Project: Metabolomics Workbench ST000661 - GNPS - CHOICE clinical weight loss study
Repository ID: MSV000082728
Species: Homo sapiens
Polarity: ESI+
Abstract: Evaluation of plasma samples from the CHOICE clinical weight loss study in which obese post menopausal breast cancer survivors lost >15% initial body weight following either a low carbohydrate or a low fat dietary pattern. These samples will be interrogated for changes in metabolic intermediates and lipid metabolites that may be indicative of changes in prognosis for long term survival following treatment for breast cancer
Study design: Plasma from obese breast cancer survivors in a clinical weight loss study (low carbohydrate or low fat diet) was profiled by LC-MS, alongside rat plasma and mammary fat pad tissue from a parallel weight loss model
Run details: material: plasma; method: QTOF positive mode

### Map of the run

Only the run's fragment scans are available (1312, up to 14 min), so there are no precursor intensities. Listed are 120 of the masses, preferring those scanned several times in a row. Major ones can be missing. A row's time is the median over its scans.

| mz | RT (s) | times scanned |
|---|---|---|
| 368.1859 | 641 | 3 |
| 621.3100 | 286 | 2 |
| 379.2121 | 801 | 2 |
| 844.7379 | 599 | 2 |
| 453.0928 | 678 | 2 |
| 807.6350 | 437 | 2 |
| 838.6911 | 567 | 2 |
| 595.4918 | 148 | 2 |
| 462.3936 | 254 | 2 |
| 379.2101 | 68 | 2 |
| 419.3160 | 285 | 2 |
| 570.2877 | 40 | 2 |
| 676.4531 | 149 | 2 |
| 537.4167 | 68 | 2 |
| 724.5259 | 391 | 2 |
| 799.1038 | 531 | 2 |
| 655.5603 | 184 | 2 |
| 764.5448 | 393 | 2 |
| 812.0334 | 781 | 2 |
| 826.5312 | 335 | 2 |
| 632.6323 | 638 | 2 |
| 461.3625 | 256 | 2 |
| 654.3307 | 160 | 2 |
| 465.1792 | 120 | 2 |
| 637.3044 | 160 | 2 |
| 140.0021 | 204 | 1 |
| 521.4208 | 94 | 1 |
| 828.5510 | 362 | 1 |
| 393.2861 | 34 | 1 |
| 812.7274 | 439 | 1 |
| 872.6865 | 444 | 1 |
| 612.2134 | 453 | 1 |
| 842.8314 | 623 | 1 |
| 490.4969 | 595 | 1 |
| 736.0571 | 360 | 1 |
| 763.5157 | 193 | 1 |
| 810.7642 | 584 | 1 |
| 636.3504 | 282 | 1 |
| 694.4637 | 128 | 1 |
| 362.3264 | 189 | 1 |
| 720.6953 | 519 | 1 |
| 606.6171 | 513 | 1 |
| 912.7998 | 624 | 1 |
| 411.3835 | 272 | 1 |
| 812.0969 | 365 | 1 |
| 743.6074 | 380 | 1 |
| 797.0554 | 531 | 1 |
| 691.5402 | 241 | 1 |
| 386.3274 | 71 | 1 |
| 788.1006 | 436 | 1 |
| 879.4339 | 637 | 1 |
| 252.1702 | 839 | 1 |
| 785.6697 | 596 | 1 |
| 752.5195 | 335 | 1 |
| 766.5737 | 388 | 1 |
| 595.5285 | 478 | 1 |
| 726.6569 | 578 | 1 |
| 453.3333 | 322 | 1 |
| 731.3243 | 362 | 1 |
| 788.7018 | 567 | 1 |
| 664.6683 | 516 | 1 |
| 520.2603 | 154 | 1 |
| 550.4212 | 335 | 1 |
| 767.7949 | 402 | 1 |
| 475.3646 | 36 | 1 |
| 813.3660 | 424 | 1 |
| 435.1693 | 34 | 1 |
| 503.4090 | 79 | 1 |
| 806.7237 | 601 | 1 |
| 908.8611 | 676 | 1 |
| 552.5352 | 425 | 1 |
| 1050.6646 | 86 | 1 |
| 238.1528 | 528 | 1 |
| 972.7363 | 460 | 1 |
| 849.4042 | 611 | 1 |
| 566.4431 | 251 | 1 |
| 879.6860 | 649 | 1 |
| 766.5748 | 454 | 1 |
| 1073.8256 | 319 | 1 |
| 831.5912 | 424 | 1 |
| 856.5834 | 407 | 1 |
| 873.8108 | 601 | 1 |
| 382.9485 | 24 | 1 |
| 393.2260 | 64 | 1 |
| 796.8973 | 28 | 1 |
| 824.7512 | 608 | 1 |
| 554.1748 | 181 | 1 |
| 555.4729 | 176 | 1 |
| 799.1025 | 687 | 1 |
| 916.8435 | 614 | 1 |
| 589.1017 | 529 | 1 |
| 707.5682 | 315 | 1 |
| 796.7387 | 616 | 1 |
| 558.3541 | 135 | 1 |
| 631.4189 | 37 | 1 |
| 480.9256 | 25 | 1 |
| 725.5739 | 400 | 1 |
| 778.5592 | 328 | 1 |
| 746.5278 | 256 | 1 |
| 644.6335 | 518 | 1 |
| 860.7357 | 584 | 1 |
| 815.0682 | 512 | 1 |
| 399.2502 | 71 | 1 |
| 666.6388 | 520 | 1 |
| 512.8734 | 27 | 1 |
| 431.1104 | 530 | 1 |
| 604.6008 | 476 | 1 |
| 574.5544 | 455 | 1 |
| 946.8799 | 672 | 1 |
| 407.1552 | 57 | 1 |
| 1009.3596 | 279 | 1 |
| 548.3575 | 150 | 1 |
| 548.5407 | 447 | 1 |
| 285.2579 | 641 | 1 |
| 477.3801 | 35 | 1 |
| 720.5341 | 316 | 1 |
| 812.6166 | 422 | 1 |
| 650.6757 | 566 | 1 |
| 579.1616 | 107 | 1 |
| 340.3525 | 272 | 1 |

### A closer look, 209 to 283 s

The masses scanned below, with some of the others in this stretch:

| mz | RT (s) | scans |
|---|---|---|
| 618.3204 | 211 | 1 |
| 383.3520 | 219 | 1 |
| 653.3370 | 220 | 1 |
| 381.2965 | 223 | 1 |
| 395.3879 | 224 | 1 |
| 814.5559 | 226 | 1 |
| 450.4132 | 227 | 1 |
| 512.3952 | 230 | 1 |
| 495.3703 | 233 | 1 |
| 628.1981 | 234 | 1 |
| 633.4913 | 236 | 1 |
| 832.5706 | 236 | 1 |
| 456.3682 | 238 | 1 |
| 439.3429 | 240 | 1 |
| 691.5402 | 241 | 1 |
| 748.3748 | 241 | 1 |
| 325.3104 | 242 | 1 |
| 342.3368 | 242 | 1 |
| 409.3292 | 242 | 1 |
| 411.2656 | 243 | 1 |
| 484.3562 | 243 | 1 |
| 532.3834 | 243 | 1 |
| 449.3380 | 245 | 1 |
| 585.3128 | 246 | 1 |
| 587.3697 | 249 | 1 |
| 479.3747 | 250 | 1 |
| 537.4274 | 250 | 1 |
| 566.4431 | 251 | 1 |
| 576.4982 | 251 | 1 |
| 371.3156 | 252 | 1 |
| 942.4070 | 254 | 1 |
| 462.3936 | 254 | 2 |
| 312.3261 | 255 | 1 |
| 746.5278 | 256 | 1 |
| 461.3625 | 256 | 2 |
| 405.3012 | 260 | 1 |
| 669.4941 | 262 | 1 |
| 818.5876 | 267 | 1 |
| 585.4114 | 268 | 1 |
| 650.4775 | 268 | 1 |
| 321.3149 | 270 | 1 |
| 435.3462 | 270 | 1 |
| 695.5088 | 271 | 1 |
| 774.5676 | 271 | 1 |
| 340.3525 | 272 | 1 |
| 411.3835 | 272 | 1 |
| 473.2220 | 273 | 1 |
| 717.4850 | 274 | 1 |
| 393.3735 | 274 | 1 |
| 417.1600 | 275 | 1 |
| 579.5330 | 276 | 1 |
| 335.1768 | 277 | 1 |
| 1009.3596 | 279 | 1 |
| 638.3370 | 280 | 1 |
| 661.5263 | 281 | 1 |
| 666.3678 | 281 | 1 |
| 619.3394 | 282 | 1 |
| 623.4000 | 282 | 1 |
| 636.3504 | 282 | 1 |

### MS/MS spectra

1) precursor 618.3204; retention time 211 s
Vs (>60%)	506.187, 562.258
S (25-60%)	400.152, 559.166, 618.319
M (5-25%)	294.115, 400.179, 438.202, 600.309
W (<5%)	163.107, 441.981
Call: Mass differences fit H2O to 600.309, C4H8 to 562.258.

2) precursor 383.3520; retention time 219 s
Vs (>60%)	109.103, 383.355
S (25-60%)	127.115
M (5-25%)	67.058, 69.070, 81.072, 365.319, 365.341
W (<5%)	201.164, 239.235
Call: Ion formula probably C24H47O3+. A better scan would help confirm this.

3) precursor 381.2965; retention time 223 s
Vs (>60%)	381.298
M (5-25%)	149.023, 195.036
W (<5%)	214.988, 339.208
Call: Ion formula probably C21H42NaO4+. Another ion of the same compound would help confirm this.

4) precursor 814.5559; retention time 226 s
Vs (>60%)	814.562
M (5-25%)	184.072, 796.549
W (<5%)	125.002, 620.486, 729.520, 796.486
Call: C44H81NO10P+; most likely C44H80NO10P as [M+H]+. No structure assigned.
Annotated peaks:
- 814.562 = C44H81NO10P+ precursor
- 796.549 = C44H79NO9P+

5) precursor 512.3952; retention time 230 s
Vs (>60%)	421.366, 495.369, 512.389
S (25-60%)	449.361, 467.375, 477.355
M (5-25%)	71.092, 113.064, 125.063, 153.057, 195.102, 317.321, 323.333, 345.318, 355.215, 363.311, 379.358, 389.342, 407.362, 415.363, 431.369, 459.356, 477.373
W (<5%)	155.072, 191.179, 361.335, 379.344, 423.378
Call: Mass differences fit NH3 to 495.369, CH3NO to 467.375. Ranked ion formulas (unconfirmed): C29H54NO6+, score 0.83. Top candidate: [M+NH4]+ of C29H50O6. If C29H54NO6+: fragment formulas: 495.369 C29H51O6+, 467.375 C28H51O5+, 449.361 C28H49O4+, 421.366 C27H49O3+, 389.342 C26H45O2+, 379.358 C25H47O2+, 363.311 C20H43O5+, 323.333 C22H43O+, 317.321 C23H41+, 195.102 C11H15O3+, 191.179 C14H23+.

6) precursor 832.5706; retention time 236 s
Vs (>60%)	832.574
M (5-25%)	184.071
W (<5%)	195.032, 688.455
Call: Ion formula probably C44H83NO11P+.

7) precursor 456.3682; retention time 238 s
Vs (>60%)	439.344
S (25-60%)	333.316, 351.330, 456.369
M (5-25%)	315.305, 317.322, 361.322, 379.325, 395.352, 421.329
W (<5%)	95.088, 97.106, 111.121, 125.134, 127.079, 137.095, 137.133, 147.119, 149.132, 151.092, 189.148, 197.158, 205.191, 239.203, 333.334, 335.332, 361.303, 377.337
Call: Ion formula probably C26H50NO5+. Another ion of the same compound would help confirm this.
Annotated peaks:
- 456.369 = C26H50NO5+ precursor
- 439.344 = C26H47O5+
- 395.352 = C25H47O3+
- 335.332 = C23H43O+
- 333.316 = C23H41O+
- 317.322 = C23H41+
- 315.305 = C23H39+

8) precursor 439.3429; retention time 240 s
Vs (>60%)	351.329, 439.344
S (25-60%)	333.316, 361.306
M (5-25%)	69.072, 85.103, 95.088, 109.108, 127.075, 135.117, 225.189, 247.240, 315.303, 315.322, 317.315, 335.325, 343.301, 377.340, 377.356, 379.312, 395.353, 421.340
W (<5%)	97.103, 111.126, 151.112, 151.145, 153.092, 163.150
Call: Ion formula probably C26H47O5+. A better scan would help confirm this.

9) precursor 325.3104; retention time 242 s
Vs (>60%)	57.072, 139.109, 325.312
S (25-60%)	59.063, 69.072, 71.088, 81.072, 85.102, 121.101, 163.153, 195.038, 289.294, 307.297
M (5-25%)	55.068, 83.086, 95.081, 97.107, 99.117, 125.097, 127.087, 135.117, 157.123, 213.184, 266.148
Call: Ion formula probably C21H41O2+.

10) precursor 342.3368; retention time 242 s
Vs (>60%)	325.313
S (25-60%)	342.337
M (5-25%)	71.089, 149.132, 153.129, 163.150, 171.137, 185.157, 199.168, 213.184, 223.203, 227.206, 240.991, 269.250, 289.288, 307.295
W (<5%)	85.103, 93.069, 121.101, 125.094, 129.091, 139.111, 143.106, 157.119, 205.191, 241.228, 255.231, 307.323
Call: Composition C21H44NO2+; not identified further. A better scan would help confirm this.

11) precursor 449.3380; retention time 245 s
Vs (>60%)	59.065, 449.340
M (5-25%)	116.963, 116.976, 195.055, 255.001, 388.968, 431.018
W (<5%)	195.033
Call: Ion formula probably C29H46NaO2+. Another ion of the same compound would help confirm this.

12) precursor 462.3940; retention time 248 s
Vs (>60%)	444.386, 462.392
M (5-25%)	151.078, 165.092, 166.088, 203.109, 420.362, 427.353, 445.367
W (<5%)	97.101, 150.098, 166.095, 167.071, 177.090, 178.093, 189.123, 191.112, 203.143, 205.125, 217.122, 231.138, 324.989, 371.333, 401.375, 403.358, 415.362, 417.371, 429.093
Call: Mass differences fit NH3 to 445.367, H2O to 444.386. Ranked ion formulas (unconfirmed): C29H52NO3+, score 0.95. Top candidate: [M+H]+ of C29H51NO3. If C29H52NO3+: peaks explained: 445.367 C29H49O3+, 444.386 C29H50NO2+, 371.333 C26H43O+, 231.138 C15H19O2+, 217.122 C14H17O2+, 166.088 C9H12NO2+, 165.092 C10H13O2+.

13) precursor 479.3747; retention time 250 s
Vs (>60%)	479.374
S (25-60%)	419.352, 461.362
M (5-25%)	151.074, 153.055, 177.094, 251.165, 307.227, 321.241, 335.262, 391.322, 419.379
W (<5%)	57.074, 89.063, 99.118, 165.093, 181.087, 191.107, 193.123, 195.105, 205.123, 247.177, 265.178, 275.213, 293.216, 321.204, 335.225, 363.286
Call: C29H51O5+; most likely C29H50O5 as [M+H]+. No structure assigned.
Annotated peaks:
- 479.374 = C29H51O5+ precursor
- 461.362 = C29H49O4+
- 419.352 = C27H47O3+
- 391.322 = C25H43O3+
- 307.227 = C19H31O3+
- 251.165 = C15H23O3+
- 205.123 = C13H17O2+
- 193.123 = C12H17O2+
- 191.107 = C12H15O2+
- 181.087 = C10H13O3+
- 153.055 = C8H9O3+

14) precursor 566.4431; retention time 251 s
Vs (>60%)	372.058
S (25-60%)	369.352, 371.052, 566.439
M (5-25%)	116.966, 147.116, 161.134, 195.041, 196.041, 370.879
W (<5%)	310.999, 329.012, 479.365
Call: Ion formula probably C33H60NO6+. A better scan would help confirm this. Some main peaks are unassigned, so the spectrum may be mixed.

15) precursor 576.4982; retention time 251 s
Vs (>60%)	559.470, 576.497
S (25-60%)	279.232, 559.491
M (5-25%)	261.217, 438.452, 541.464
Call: Composition C36H66NO4+; not identified further. A better scan would help confirm this.

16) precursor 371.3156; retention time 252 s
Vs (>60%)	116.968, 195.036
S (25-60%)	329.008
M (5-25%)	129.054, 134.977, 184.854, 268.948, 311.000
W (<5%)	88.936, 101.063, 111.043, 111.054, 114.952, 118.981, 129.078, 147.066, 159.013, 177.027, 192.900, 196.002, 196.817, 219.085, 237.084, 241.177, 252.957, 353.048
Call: Composition C22H43O4+; not identified further. A better scan would help confirm this. Some main peaks are unassigned, so the spectrum may be mixed.

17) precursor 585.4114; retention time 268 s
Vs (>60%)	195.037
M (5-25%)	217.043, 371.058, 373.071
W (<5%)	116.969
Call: Ranked ion formulas (unconfirmed): C29H62O9P+, score 0.14.

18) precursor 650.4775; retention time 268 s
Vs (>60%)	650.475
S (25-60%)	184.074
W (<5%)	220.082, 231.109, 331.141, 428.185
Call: [M+H]+ of PC 26:0, C34H68NO8P (rule-based lipid annotation). Only the total of carbons and double bonds is known.
Annotated peaks:
- 650.475 = C34H69NO8P+ precursor
- 184.074 = C5H15NO4P+

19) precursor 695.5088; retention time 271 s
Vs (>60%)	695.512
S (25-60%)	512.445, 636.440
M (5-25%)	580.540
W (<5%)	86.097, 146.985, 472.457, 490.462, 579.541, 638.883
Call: [M+Na]+ of SM 32:2;O2, C37H73N2O6P.
Annotated peaks:
- 695.512 = C37H73N2NaO6P+ precursor
- 636.440 = C34H64NNaO6P+

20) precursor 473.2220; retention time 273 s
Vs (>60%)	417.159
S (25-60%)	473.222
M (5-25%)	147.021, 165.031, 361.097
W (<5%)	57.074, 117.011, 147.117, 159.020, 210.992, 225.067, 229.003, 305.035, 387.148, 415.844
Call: Mass differences fit C4H8 to 417.159. Ranked ion formulas (unconfirmed): C23H39O6P2+, score 0.26.

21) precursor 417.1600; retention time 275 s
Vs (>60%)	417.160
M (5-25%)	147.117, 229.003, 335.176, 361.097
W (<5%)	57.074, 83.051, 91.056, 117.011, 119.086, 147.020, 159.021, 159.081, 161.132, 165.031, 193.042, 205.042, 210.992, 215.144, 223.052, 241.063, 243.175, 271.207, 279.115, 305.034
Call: [M+H]+ of C19H30O6P2; best candidate, uncertain: CC(C)(C)c1ccc(OP2OCC3(COP(O)OC3)CO2)c(C(C)(C)C)c1. Likely class: Benzene and substituted derivatives.
Candidates for C19H30O6P2 [M+H]+, with the chance of each:
- CC(C)(C)c1ccc(OP2OCC3(COP(O)OC3)CO2)c(C(C)(C)C)c1, p=0.66
- not listed, p=0.34
Annotated peaks:
- 417.160 = C19H31O6P2+ precursor
- 361.097 = C15H23O6P2+
- 305.034 = C11H15O6P2+
- 279.115 = C15H20O3P+
- 243.175 = C17H23O+
- 229.003 = C5H11O6P2+
- 223.052 = C11H12O3P+
- 215.144 = C15H19O+
- 210.992 = C5H9O5P2+
- 161.132 = C12H17+
- 159.081 = C11H11O+
- 159.021 = C6H8O3P+
- 147.117 = C11H15+
- 147.020 = C5H8O3P+
- 119.086 = C9H11+

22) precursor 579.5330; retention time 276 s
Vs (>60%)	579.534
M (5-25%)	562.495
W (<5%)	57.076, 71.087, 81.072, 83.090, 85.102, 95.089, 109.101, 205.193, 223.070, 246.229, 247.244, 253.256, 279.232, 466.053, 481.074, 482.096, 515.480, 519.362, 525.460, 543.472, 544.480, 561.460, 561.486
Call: Fragments with one fitting formula: 109.101 C8H13+, 85.102 C6H13+.

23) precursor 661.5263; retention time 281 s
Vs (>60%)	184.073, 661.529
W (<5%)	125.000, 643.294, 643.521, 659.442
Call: [M+H]+ of SM 31:1;O2, C36H73N2O6P (rule-based lipid annotation). Sum composition; the individual chains are not resolved.
Annotated peaks:
- 661.529 = C36H74N2O6P+ precursor
- 184.073 = C5H15NO4P+

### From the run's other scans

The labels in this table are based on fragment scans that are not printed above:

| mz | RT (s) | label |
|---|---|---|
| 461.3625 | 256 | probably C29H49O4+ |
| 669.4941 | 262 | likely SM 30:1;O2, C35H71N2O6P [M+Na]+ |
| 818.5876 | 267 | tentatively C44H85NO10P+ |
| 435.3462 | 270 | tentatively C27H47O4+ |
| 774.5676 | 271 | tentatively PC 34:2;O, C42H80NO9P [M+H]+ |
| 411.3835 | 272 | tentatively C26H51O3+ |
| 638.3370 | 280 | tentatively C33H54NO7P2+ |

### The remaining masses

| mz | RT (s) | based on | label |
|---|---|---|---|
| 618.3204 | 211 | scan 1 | unknown |
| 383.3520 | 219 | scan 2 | tentatively C24H47O3+ |
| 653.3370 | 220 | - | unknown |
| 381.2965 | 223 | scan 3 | tentatively C21H42NaO4+ |
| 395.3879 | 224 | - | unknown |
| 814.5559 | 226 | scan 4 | probably C44H80NO10P [M+H]+ |
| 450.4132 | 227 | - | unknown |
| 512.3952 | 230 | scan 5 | unknown |
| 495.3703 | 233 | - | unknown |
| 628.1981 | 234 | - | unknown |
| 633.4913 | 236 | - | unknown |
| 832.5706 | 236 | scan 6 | tentatively C44H83NO11P+ |
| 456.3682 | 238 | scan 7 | tentatively C26H50NO5+ |
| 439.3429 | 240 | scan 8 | tentatively C26H47O5+ |
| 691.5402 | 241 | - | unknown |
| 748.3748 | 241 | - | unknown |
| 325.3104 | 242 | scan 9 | tentatively C21H41O2+ |
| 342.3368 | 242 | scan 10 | probably C21H44NO2+ |
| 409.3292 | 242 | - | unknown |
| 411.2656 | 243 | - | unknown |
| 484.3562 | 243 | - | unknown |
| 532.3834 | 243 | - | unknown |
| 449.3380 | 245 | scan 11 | tentatively C29H46NaO2+ |
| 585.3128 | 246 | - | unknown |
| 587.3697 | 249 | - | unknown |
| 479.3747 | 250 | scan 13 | probably C29H50O5 [M+H]+ |
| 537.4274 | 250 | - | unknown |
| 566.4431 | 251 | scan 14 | tentatively C33H60NO6+ (the spectrum may be mixed) |
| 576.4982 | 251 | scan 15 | probably C36H66NO4+ |
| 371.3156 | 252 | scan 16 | probably C22H43O4+ (the spectrum may be mixed) |
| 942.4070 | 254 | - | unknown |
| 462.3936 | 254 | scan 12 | unknown |
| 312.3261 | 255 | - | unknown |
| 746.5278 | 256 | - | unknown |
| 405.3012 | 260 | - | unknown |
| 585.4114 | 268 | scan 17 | unknown |
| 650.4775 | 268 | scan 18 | PC 26:0, C34H68NO8P [M+H]+ |
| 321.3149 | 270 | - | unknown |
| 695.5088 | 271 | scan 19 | SM 32:2;O2, C37H73N2O6P [M+Na]+ |
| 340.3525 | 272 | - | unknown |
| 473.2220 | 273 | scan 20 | unknown |
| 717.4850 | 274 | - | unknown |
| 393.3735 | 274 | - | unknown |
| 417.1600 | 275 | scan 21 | tentatively CC(C)(C)c1ccc(OP2OCC3(COP(O)OC3)CO2)c(C(C)(C)C)c1, C19H30O6P2 [M+H]+, usually a lab contaminant |
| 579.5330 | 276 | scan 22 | unknown |
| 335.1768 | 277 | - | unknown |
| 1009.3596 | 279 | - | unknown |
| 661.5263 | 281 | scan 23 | SM 31:1;O2, C36H73N2O6P [M+H]+ |
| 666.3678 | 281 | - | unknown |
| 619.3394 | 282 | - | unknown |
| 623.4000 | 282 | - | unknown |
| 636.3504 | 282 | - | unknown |